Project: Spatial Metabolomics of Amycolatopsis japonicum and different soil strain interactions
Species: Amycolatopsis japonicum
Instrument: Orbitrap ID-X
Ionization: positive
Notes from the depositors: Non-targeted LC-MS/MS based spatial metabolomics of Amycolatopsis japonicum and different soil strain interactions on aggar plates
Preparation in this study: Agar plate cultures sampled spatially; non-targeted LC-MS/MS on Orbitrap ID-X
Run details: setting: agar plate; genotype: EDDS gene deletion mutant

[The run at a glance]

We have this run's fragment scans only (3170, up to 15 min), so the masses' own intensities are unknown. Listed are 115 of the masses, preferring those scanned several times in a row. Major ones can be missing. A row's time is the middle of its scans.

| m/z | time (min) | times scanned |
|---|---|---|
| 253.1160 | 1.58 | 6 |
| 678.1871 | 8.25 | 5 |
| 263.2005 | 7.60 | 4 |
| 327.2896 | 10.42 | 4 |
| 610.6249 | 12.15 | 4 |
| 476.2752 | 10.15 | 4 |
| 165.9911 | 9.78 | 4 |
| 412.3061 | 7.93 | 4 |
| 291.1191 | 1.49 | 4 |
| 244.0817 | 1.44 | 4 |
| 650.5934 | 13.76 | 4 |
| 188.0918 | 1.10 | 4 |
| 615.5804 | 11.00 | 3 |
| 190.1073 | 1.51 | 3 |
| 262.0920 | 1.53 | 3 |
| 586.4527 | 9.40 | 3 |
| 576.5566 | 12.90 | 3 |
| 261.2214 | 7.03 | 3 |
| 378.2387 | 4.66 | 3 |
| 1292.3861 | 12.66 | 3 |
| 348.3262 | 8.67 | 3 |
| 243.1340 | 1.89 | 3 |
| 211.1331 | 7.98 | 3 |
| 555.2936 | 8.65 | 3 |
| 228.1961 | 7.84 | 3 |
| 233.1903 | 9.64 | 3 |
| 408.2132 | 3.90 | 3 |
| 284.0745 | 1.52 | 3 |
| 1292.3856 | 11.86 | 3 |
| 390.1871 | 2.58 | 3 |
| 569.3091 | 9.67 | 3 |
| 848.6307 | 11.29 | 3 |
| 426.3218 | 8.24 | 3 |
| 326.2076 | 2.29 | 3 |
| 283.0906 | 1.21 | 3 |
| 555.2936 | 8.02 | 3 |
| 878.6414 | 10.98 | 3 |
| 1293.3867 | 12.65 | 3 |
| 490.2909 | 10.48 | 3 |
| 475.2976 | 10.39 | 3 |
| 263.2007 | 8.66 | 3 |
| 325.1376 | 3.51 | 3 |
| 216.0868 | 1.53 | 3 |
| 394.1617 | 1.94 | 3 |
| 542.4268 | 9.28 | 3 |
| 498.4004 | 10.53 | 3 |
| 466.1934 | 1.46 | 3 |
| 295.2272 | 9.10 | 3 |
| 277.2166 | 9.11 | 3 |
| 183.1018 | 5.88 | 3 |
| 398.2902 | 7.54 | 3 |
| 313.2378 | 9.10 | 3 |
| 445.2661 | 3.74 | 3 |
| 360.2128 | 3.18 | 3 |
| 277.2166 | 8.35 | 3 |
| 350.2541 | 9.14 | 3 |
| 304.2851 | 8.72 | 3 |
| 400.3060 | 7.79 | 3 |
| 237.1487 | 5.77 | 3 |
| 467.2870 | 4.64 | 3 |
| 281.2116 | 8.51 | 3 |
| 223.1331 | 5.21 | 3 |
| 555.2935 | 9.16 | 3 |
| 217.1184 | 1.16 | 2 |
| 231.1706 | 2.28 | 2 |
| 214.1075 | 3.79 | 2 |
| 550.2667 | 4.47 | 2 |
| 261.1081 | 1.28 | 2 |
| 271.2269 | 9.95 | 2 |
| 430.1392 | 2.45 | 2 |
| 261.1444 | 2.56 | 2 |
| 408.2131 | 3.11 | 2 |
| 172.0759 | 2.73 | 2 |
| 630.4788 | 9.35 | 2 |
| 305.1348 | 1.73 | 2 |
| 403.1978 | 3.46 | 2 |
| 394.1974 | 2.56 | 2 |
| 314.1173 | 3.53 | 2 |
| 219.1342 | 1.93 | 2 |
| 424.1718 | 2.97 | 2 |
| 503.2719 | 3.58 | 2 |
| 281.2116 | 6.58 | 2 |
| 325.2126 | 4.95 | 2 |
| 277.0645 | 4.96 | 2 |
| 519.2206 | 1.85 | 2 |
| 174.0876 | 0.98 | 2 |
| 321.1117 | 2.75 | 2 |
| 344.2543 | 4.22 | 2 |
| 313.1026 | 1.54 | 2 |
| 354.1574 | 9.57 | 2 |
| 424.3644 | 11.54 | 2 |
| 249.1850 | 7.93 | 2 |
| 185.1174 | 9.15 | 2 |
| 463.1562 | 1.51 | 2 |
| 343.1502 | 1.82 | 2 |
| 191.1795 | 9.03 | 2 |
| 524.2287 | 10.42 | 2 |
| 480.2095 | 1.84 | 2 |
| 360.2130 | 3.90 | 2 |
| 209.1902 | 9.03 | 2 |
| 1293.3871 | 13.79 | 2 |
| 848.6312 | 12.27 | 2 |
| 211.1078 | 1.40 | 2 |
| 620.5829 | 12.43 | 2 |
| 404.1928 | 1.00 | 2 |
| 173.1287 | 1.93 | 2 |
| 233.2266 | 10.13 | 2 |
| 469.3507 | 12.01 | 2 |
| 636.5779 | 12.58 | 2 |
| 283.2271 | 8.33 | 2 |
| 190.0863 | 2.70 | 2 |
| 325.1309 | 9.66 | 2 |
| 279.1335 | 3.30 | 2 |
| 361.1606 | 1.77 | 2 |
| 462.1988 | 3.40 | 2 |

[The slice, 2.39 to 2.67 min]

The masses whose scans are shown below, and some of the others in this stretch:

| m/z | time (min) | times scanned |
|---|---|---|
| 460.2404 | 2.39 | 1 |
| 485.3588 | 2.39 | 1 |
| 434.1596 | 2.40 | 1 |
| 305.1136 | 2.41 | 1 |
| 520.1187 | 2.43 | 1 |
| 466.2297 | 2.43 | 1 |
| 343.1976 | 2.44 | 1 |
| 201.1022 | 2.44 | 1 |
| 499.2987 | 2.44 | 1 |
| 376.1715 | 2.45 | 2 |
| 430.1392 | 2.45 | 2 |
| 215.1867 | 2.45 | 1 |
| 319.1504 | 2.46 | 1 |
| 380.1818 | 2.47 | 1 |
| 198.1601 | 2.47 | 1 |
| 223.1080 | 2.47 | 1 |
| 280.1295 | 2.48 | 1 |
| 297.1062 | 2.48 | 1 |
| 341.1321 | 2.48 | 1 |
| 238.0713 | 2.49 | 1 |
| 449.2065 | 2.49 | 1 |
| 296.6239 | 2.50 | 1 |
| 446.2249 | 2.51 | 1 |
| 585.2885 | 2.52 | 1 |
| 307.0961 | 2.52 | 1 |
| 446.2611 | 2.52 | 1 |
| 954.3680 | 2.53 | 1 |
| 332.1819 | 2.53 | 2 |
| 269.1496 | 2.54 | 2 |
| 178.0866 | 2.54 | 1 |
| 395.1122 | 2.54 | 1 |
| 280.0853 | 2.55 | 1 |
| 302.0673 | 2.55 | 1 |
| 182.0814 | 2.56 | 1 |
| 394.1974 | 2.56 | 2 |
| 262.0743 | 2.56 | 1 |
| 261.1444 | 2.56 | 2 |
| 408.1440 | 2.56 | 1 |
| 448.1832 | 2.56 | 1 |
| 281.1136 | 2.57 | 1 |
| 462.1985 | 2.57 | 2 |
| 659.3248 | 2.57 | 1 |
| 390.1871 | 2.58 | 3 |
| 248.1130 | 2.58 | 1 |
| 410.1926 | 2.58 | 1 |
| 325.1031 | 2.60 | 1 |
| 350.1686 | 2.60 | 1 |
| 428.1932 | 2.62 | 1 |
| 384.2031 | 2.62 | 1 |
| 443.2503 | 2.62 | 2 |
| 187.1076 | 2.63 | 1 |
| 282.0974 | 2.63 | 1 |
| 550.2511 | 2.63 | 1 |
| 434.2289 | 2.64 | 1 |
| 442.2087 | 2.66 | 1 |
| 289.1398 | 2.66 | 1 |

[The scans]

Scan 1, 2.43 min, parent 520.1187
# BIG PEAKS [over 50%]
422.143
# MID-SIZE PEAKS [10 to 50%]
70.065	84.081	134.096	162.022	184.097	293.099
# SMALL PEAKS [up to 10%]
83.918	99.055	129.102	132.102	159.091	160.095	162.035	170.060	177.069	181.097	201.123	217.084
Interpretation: Small ions: 159.091 C10H11N2+, 134.096 C9H12N+, 132.102 C6H14NO2+, 129.102 C6H13N2O+, 99.055 C4H7N2O+, 84.081 C5H10N+, 70.065 C4H8N+. Possible markers: 70.065 (proline immonium). Formula candidates: C16H23N7O11P+, score 0.12. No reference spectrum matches.

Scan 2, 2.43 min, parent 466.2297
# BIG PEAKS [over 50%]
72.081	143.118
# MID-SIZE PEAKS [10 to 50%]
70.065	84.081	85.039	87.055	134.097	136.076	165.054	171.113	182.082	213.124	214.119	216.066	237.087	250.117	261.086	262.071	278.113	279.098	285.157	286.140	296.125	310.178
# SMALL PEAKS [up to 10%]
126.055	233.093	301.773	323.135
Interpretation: Likely formula C21H31N5O7 ([M+H]+, ion C21H32N5O7+).
Peak formulas, by exact mass:
- m/z 323.135 C14H19N4O5+
- m/z 296.125 C15H20O6+•
- m/z 286.140 C12H20N3O5+
- m/z 279.098 C13H15N2O5+
- m/z 278.113 C13H16N3O4+
- m/z 262.071 C13H12NO5+
- m/z 237.087 C11H13N2O4+
- m/z 233.093 C12H13N2O3+
- m/z 216.066 C12H10NO3+
- m/z 213.124 C10H17N2O3+
- m/z 182.082 C9H12NO3+
- m/z 171.113 C8H15N2O2+
- m/z 165.054 C9H9O3+
- m/z 143.118 C7H15N2O+
- m/z 136.076 C8H10NO+
- m/z 134.097 C9H12N+
- m/z 126.055 C6H8NO2+
- m/z 87.055 C3H7N2O+
- m/z 85.039 C3H5N2O+
- m/z 84.081 C5H10N+
- m/z 72.081 C4H10N+
- m/z 70.065 C4H8N+
Candidates for C21H31N5O7 [M+H]+, with the chance of each:
- CC(C)CC(NC(=O)CN)C(=O)NC(CC(N)=O)C(=O)NC(Cc1ccc(O)cc1)C(=O)O (in silico) 0.17
- CCC(C)C(NC(=O)CN)C(=O)NC(CC(N)=O)C(=O)NC(Cc1ccc(O)cc1)C(=O)O (in silico) 0.03
- other 0.80

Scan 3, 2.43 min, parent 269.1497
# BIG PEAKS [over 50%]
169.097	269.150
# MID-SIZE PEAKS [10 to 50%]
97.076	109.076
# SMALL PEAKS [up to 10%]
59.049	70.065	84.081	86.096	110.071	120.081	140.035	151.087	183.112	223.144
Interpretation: Ion formula C13H21N2O4+; adduct and structure open.
Peak formulas, by exact mass:
- m/z 269.150 C13H21N2O4+ precursor
- m/z 223.144 C12H19N2O2+ (CH2O2 lost)
- m/z 183.112 C9H15N2O2+ (C4H6O2 lost)
- m/z 169.097 C8H13N2O2+
- m/z 151.087 C8H11N2O+
- m/z 109.076 C6H9N2+
- m/z 97.076 C5H9N2+
- m/z 84.081 C5H10N+
- m/z 70.065 C4H8N+

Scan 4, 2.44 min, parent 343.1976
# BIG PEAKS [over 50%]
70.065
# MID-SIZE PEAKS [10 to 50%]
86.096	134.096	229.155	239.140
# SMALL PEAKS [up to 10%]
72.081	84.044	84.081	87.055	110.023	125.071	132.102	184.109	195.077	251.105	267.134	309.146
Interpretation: Tentatively Asn-Pro-Ile, CCC(C)C(NC(=O)C1CCCN1C(=O)C(N)CC(N)=O)C(=O)O or a related isomer (C15H26N4O5, [M+H]+).
Peak formulas, by exact mass:
- m/z 267.134 C13H19N2O4+ (C2H8N2O lost)
- m/z 239.140 C12H19N2O3+
- m/z 229.155 C11H21N2O3+
- m/z 134.096 C9H12N+
- m/z 132.102 C6H14NO2+
- m/z 125.071 C6H9N2O+
- m/z 87.055 C3H7N2O+
- m/z 86.096 C5H12N+
- m/z 84.081 C5H10N+
- m/z 72.081 C4H10N+
- m/z 70.065 C4H8N+
Candidates for C15H26N4O5 [M+H]+, with the chance of each:
- Asn-Pro-Ile, CCC(C)C(NC(=O)C1CCCN1C(=O)C(N)CC(N)=O)C(=O)O 0.14
- Asn-Pro-Leu, CC(C)CC(NC(=O)C1CCCN1C(=O)C(N)CC(N)=O)C(=O)O 0.08
- other 0.78

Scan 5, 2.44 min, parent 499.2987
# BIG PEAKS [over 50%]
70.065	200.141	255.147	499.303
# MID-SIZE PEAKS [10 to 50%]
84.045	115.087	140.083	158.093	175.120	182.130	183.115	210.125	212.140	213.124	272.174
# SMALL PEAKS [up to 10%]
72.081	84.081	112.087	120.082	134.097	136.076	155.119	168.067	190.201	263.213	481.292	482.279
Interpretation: Small ions: 158.093 C6H12N3O2+, 136.076 C8H10NO+, 115.087 C5H11N2O+, 112.087 C5H10N3+, 84.081 C5H10N+, 84.045 C4H6NO+, 72.081 C4H10N+, 70.065 C4H8N+. Possible markers: 84.045 (glutamate or glutamine fragment), 70.065 (proline immonium). No confident formula. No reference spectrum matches.

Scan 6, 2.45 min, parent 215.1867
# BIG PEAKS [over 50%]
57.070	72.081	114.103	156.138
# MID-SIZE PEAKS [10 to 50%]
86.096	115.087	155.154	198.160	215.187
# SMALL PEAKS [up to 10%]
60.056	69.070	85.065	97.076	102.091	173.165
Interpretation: Likely formula C10H22N4O ([M+H]+, ion C10H23N4O+).
Peak formulas, by exact mass:
- m/z 215.187 C10H23N4O+ precursor
- m/z 198.160 C10H20N3O+ (NH3 lost)
- m/z 156.138 C9H18NO+ (CH5N3 lost)
- m/z 155.154 C9H19N2+ (CH4N2O lost)
- m/z 115.087 C5H11N2O+
- m/z 114.103 C5H12N3+
- m/z 102.091 C5H12NO+
- m/z 97.076 C5H9N2+
- m/z 86.096 C5H12N+
- m/z 72.081 C4H10N+
- m/z 57.070 C4H9+
Candidates for C10H22N4O [M+H]+, with the chance of each:
- CC(C)CC(=O)NCCCCNC(=N)N (in silico) 0.10
- N-[4-(diaminomethylideneamino)butyl]pentanamide, CCCCC(=O)NCCCCNC(=N)N (in silico) 0.03
- other 0.87

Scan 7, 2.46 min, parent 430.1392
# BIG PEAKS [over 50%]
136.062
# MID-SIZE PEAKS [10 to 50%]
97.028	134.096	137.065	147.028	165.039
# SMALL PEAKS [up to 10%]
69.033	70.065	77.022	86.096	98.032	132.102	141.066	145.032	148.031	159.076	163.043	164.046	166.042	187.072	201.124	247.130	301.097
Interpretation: Likely formula C16H23N5O7S ([M+H]+, ion C16H24N5O7S+). This scan alone may not settle the call.
Peak formulas, by exact mass:
- m/z 187.072 C7H11N2O4+
- m/z 165.039 C5H9O6+
- m/z 163.043 C6H11O3S+
- m/z 159.076 C6H11N2O3+
- m/z 145.032 C6H9O2S+
- m/z 141.066 C6H9N2O2+
- m/z 136.062 C5H6N5+
- m/z 134.096 C9H12N+
- m/z 132.102 C6H14NO2+
- m/z 97.028 C5H5O2+
- m/z 86.096 C5H12N+
Candidates for C16H23N5O7S [M+H]+, with the chance of each:
- CSCC1OC(n2cnc3c(NC4OC(CO)C(O)C4O)ncnc32)C(O)C1O (in silico) 0.16
- other 0.84

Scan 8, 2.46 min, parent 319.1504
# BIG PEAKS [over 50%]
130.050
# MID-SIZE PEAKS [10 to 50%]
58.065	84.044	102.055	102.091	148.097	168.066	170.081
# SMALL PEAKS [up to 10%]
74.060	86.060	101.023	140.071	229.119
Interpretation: Likely formula C13H22N2O7 ([M+H]+, ion C13H23N2O7+).
Peak formulas, by exact mass:
- m/z 229.119 C10H17N2O4+ (C3H6O3 lost)
- m/z 170.081 C8H12NO3+
- m/z 168.066 C8H10NO3+
- m/z 148.097 C6H14NO3+
- m/z 140.071 C7H10NO2+
- m/z 130.050 C5H8NO3+
- m/z 102.091 C5H12NO+
- m/z 102.055 C4H8NO2+
- m/z 84.044 C4H6NO+
- m/z 74.060 C3H8NO+
- m/z 58.065 C3H8N+

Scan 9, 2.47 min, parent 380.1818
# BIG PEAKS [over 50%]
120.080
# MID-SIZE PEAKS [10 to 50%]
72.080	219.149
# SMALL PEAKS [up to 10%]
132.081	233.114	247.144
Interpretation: Tentatively Val-Phe-Asp, CC(C)C(N)C(=O)NC(Cc1ccccc1)C(=O)NC(CC(=O)O)C(=O)O or a related isomer (C18H25N3O6, [M+H]+). Likely class: Polypeptides.
Peak formulas, by exact mass:
- m/z 219.149 C13H19N2O+
- m/z 120.080 C8H10N+
- m/z 72.080 C4H10N+

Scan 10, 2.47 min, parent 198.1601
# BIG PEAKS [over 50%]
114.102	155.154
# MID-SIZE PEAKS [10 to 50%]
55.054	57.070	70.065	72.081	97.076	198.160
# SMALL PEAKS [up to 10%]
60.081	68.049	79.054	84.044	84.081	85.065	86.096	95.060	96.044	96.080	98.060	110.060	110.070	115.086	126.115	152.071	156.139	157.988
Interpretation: Elutes with scan 6, and together they fit one molecule, C10H22N4O, as [M+H]+ there and [M+H-NH3]+ here. So this ion is probably C10H20N3O+.
Peak formulas, by exact mass:
- m/z 198.160 C10H20N3O+ precursor
- m/z 156.139 C9H18NO+ (CH2N2 lost)
- m/z 155.154 C9H19N2+ (HNCO lost)
- m/z 115.086 C5H11N2O+ (C5H9N lost)
- m/z 114.102 C5H12N3+ (C5H8O lost)
- m/z 110.070 C5H8N3+ (C5H12O lost)
- m/z 98.060 C5H8NO+
- m/z 97.076 C5H9N2+
- m/z 95.060 C5H7N2+
- m/z 86.096 C5H12N+
- m/z 84.081 C5H10N+
- m/z 84.044 C4H6NO+
- m/z 79.054 C6H7+
- m/z 72.081 C4H10N+
- m/z 70.065 C4H8N+
- m/z 68.049 C4H6N+
- m/z 60.081 C3H10N+
- m/z 57.070 C4H9+
- m/z 55.054 C4H7+

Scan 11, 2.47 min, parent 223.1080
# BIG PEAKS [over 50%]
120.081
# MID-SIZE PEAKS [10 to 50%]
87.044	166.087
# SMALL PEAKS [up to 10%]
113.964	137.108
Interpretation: Glycyl-phenylalanine, NCC(=O)NC(Cc1ccccc1)C(=O)O or a close isomer (C11H14N2O3, [M+H]+).
Peak formulas, by exact mass:
- m/z 137.108 C8H13N2+ (C3H2O3 lost)
- m/z 120.081 C8H10N+
- m/z 87.044 C4H7O2+

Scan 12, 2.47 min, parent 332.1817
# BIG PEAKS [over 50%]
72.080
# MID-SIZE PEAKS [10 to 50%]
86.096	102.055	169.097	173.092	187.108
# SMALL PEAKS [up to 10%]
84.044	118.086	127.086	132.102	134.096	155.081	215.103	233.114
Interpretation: Tentatively Val-Asp-Val, CC(C)C(N)C(=O)NC(CC(=O)O)C(=O)NC(C(=O)O)C(C)C or a related isomer (C14H25N3O6, [M+H]+).
Peak formulas, by exact mass:
- m/z 233.114 C9H17N2O5+ (C5H9NO lost)
- m/z 215.103 C9H15N2O4+
- m/z 187.108 C8H15N2O3+
- m/z 173.092 C7H13N2O3+
- m/z 169.097 C8H13N2O2+
- m/z 155.081 C7H11N2O2+
- m/z 134.096 C9H12N+
- m/z 132.102 C6H14NO2+
- m/z 127.086 C6H11N2O+
- m/z 118.086 C5H12NO2+
- m/z 102.055 C4H8NO2+
- m/z 86.096 C5H12N+
- m/z 84.044 C4H6NO+
- m/z 72.080 C4H10N+

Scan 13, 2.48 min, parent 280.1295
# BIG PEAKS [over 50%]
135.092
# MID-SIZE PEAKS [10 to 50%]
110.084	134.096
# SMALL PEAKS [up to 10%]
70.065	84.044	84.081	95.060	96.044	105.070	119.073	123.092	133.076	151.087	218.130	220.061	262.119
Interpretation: C13H18N3O4+ fits the precursor's mass; [M+H]+ of C13H17N3O4. Structure not assigned.
Peak formulas, by exact mass:
- m/z 262.119 C13H16N3O3+ (H2O lost)
- m/z 151.087 C8H11N2O+
- m/z 135.092 C8H11N2+
- m/z 134.096 C9H12N+
- m/z 133.076 C8H9N2+
- m/z 123.092 C7H11N2+
- m/z 95.060 C5H7N2+
- m/z 84.081 C5H10N+
- m/z 84.044 C4H6NO+
- m/z 70.065 C4H8N+

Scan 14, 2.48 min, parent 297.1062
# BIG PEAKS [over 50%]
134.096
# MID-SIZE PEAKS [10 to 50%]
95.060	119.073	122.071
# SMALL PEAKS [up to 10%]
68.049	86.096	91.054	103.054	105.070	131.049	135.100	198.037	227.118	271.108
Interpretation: Likely formula C11H18N2O6 ([M+Na]+, ion C11H18N2NaO6+). Another ion of the same compound would help confirm this.
Peak formulas, by exact mass:
- m/z 198.037 C6H9NNaO5+ (C5H9NO lost)
- m/z 134.096 C9H12N+
- m/z 131.049 C9H7O+
- m/z 119.073 C8H9N+•
- m/z 105.070 C8H9+
- m/z 103.054 C8H7+
- m/z 95.060 C5H7N2+

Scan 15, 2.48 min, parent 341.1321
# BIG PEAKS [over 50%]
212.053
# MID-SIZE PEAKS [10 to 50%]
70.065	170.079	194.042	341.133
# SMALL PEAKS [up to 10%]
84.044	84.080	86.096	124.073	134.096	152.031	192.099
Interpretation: Appears at about the same time as scan 8, and the two masses fit one molecule, C13H22N2O7, as [M+H]+ there and [M+Na]+ here. The ion is then C13H22N2NaO7+.
Peak formulas, by exact mass:
- m/z 341.133 C13H22N2NaO7+ precursor
- m/z 212.053 C7H11NNaO5+
- m/z 194.042 C7H9NNaO4+
- m/z 192.099 C9H15NNaO2+
- m/z 170.079 C6H13NNaO3+
- m/z 134.096 C9H12N+
- m/z 86.096 C5H12N+
- m/z 84.080 C5H10N+
- m/z 84.044 C4H6NO+
- m/z 70.065 C4H8N+

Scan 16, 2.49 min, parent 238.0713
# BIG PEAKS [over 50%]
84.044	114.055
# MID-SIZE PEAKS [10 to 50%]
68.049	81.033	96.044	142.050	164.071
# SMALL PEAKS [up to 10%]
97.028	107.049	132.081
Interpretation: Tentatively O=C(CN1C(=O)CCC1C(=O)O)c1ccco1 (C11H11NO5, [M+H]+). Likely class: Carboxylic acids and derivatives.
Peak formulas, by exact mass:
- m/z 164.071 C9H10NO2+ (C2H2O3 lost)
- m/z 142.050 C6H8NO3+ (C5H4O2 lost)
- m/z 132.081 C9H10N+
- m/z 114.055 C5H8NO2+
- m/z 107.049 C7H7O+
- m/z 96.044 C5H6NO+
- m/z 84.044 C4H6NO+
- m/z 81.033 C5H5O+
- m/z 68.049 C4H6N+
Candidates for C11H11NO5 [M+H]+, with the chance of each:
- O=C(CN1C(=O)CCC1C(=O)O)c1ccco1 0.53
- other 0.47

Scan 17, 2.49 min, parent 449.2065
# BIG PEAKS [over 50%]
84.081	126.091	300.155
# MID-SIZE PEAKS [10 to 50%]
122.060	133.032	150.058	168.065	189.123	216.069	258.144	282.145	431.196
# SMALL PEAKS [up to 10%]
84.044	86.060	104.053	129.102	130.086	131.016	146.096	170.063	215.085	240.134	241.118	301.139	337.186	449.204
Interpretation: Likely formula C18H32N4O7S ([M+H]+, ion C18H33N4O7S+).
Peak formulas, by exact mass:
- m/z 449.204 C18H33N4O7S+ precursor
- m/z 431.196 C18H31N4O6S+ (H2O lost)
- m/z 301.139 C13H21N2O6+
- m/z 300.155 C13H22N3O5+
- m/z 282.145 C13H20N3O4+
- m/z 258.144 C11H20N3O4+
- m/z 240.134 C11H18N3O3+
- m/z 216.069 C9H14NO3S+
- m/z 189.123 C8H17N2O3+
- m/z 170.063 C8H12NOS+
- m/z 168.065 C8H10NO3+
- m/z 150.058 C5H12NO2S+
- m/z 146.096 C10H12N+
- m/z 133.032 C5H9O2S+
- m/z 129.102 C6H13N2O+
- m/z 126.091 C7H12NO+
- m/z 122.060 C7H8NO+
- m/z 104.053 C4H10NS+
- m/z 84.081 C5H10N+
Candidates for C18H32N4O7S [M+H]+, with the chance of each:
- CSCCC(NC(=O)CCC(N)C(=O)NC(CCCCNC(C)=O)C(=O)O)C(=O)O (in silico) 0.13
- other 0.87

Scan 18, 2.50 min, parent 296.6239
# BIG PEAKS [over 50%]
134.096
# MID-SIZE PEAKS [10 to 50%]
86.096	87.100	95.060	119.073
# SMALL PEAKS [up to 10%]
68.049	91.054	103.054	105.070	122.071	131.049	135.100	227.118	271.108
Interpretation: Small ions: 95.060 C5H7N2+, 86.096 C5H12N+. Possible markers: 86.096 (leucine or isoleucine immonium). No confident formula. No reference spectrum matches.

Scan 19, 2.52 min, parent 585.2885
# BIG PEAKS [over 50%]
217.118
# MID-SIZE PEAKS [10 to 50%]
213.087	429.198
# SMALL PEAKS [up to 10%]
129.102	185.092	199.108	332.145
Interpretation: No confident formula. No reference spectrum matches.

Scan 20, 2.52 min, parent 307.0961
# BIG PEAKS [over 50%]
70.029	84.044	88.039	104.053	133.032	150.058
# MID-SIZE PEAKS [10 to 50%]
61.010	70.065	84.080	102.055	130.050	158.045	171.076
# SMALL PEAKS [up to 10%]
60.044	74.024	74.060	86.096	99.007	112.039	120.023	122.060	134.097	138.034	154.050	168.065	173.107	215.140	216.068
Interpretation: Tentatively CSCCC(NC(=O)C(CC(=O)O)NC(C)=O)C(=O)O or a related isomer (C11H18N2O6S, [M+H]+).
Peak formulas, by exact mass:
- m/z 215.140 C10H19N2O3+ (CO3S lost)
- m/z 171.076 C7H11N2O3+
- m/z 168.065 C8H10NO3+
- m/z 158.045 C6H8NO4+
- m/z 154.050 C7H8NO3+
- m/z 150.058 C5H12NO2S+
- m/z 133.032 C5H9O2S+
- m/z 130.050 C5H8NO3+
- m/z 122.060 C7H8NO+
- m/z 112.039 C5H6NO2+
- m/z 104.053 C4H10NS+
- m/z 102.055 C4H8NO2+
- m/z 88.039 C3H6NO2+
- m/z 86.096 C5H12N+
- m/z 84.080 C5H10N+
- m/z 84.044 C4H6NO+
- m/z 74.060 C3H8NO+
- m/z 74.024 C2H4NO2+
- m/z 70.065 C4H8N+
- m/z 70.029 C3H4NO+
- m/z 61.010 C2H5S+
- m/z 60.044 C2H6NO+

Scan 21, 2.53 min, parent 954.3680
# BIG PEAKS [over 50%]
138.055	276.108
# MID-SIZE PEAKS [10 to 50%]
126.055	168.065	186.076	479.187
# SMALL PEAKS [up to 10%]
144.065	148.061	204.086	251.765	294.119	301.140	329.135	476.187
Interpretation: Small ions: 168.065 C8H10NO3+, 148.061 C5H10NO4+, 144.065 C6H10NO3+, 138.055 C7H8NO2+, 126.055 C6H8NO2+. No confident formula. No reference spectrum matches.

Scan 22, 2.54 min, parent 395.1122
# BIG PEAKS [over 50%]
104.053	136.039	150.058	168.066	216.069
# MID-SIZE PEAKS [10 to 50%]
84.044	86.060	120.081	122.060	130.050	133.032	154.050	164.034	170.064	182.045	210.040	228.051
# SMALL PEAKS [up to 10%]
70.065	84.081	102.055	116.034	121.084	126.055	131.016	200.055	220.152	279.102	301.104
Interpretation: Formula candidates: C14H23N2O9S+, score 0.81. Top candidate: [M+H]+ of C14H22N2O9S. Under C14H23N2O9S+: fragment formulas: 301.104 C12H17N2O7+, 228.051 C9H10NO6+, 216.069 C9H14NO3S+, 210.040 C9H8NO5+, 200.055 C8H10NO5+, 182.045 C8H8NO4+, 170.064 C8H12NOS+, 168.066 C8H10NO3+, 164.034 C8H6NO3+, 154.050 C7H8NO3+, 150.058 C5H12NO2S+, 136.039 C7H6NO2+, 133.032 C5H9O2S+, 131.016 C5H7O2S+, 130.050 C5H8NO3+, 126.055 C6H8NO2+, 122.060 C7H8NO+, 120.081 C8H10N+, 116.034 C4H6NO3+, 104.053 C4H10NS+, 102.055 C4H8NO2+, 86.060 C4H8NO+, 84.081 C5H10N+, 84.044 C4H6NO+, 70.065 C4H8N+. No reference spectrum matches.

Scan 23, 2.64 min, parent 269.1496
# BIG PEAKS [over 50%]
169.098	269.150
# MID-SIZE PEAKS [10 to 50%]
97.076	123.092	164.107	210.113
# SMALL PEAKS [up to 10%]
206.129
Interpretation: Ion formula C13H21N2O4+; adduct and structure open.
Peak formulas, by exact mass:
- m/z 269.150 C13H21N2O4+ precursor
- m/z 210.113 C11H16NO3+ (C2H5NO lost)
- m/z 169.098 C8H13N2O2+
- m/z 164.107 C10H14NO+
- m/z 123.092 C7H11N2+
- m/z 97.076 C5H9N2+

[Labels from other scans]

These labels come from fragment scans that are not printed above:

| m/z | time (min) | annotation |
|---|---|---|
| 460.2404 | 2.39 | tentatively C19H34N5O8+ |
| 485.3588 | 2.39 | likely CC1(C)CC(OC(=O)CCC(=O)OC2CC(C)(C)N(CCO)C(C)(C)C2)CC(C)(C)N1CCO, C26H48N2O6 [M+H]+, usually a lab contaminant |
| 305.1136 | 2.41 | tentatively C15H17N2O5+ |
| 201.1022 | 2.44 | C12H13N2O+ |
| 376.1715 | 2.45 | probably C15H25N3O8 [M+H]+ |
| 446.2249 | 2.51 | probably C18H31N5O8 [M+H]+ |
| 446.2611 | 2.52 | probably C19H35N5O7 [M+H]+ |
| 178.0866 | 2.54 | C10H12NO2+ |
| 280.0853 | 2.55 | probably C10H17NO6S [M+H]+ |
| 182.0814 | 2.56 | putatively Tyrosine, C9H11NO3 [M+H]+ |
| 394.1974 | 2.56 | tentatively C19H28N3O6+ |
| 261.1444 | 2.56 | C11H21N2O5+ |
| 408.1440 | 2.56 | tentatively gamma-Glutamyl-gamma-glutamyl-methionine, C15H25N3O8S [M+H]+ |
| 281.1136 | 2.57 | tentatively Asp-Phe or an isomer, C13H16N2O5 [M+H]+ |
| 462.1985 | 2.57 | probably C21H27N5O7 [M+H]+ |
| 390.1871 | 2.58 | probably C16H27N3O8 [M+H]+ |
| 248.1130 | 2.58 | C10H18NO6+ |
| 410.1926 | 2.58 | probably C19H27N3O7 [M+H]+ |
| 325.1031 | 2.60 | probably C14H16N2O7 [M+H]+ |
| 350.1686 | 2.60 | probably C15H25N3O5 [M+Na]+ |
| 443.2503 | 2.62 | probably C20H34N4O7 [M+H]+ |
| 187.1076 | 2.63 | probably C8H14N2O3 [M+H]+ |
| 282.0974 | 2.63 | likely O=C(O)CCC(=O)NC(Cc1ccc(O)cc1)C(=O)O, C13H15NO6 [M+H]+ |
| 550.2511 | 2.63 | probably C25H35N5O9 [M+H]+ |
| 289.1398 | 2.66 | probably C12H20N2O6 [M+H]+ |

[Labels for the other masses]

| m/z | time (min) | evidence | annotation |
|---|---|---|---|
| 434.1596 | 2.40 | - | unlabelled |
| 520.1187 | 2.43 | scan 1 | unlabelled |
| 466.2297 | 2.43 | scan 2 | probably C21H31N5O7 [M+H]+ |
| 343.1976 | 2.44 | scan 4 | tentatively Asn-Pro-Ile or an isomer, C15H26N4O5 [M+H]+ |
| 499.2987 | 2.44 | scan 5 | unlabelled |
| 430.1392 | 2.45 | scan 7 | probably C16H23N5O7S [M+H]+ |
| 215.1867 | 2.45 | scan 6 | probably C10H22N4O [M+H]+ |
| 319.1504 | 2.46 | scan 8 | probably C13H22N2O7 [M+H]+ |
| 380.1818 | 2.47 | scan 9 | tentatively Val-Phe-Asp or an isomer, C18H25N3O6 [M+H]+ |
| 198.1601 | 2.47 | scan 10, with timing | probably [M+H-NH3]+ of the molecule that gives 215.1867 (C10H22N4O) |
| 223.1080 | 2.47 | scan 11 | Glycyl-phenylalanine or an isomer, C11H14N2O3 [M+H]+ |
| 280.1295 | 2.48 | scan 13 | probably C13H17N3O4 [M+H]+ |
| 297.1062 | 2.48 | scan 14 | probably C11H18N2O6 [M+Na]+ |
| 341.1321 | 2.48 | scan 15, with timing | probably [M+Na]+ of the molecule that gives 319.1504 (C13H22N2O7) |
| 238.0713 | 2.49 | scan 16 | tentatively O=C(CN1C(=O)CCC1C(=O)O)c1ccco1, C11H11NO5 [M+H]+ |
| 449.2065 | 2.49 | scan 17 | probably C18H32N4O7S [M+H]+ |
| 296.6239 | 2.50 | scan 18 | unlabelled |
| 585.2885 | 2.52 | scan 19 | unlabelled |
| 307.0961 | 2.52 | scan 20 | tentatively CSCCC(NC(=O)C(CC(=O)O)NC(C)=O)C(=O)O or an isomer, C11H18N2O6S [M+H]+ |
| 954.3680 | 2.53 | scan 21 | unlabelled |
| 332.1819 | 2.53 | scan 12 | tentatively Val-Asp-Val or an isomer, C14H25N3O6 [M+H]+ |
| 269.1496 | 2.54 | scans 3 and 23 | C13H21N2O4+ |
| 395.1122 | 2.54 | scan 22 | unlabelled |
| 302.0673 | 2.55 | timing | probably [M+Na]+ of the molecule that gives 280.0853 (C10H17NO6S) |
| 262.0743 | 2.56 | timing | probably [M+H-H2O]+ of the molecule that gives 280.0853 (C10H17NO6S) |
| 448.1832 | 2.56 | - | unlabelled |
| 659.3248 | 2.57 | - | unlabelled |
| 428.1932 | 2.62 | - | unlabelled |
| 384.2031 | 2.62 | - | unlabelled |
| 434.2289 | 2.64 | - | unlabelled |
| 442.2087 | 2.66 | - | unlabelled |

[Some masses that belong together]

- At 2.45 min, 2 masses probably come from one molecule, C10H22N4O: 215.1867 [M+H]+ and 198.1601 [M+H-NH3]+.
- At 2.46 min, 2 masses probably come from one molecule, C13H22N2O7: 319.1504 [M+H]+ and 341.1321 [M+Na]+.
- At 2.55 min, 3 masses probably come from one molecule, C10H17NO6S: 280.0853 [M+H]+, 302.0673 [M+Na]+ and 262.0743 [M+H-H2O]+.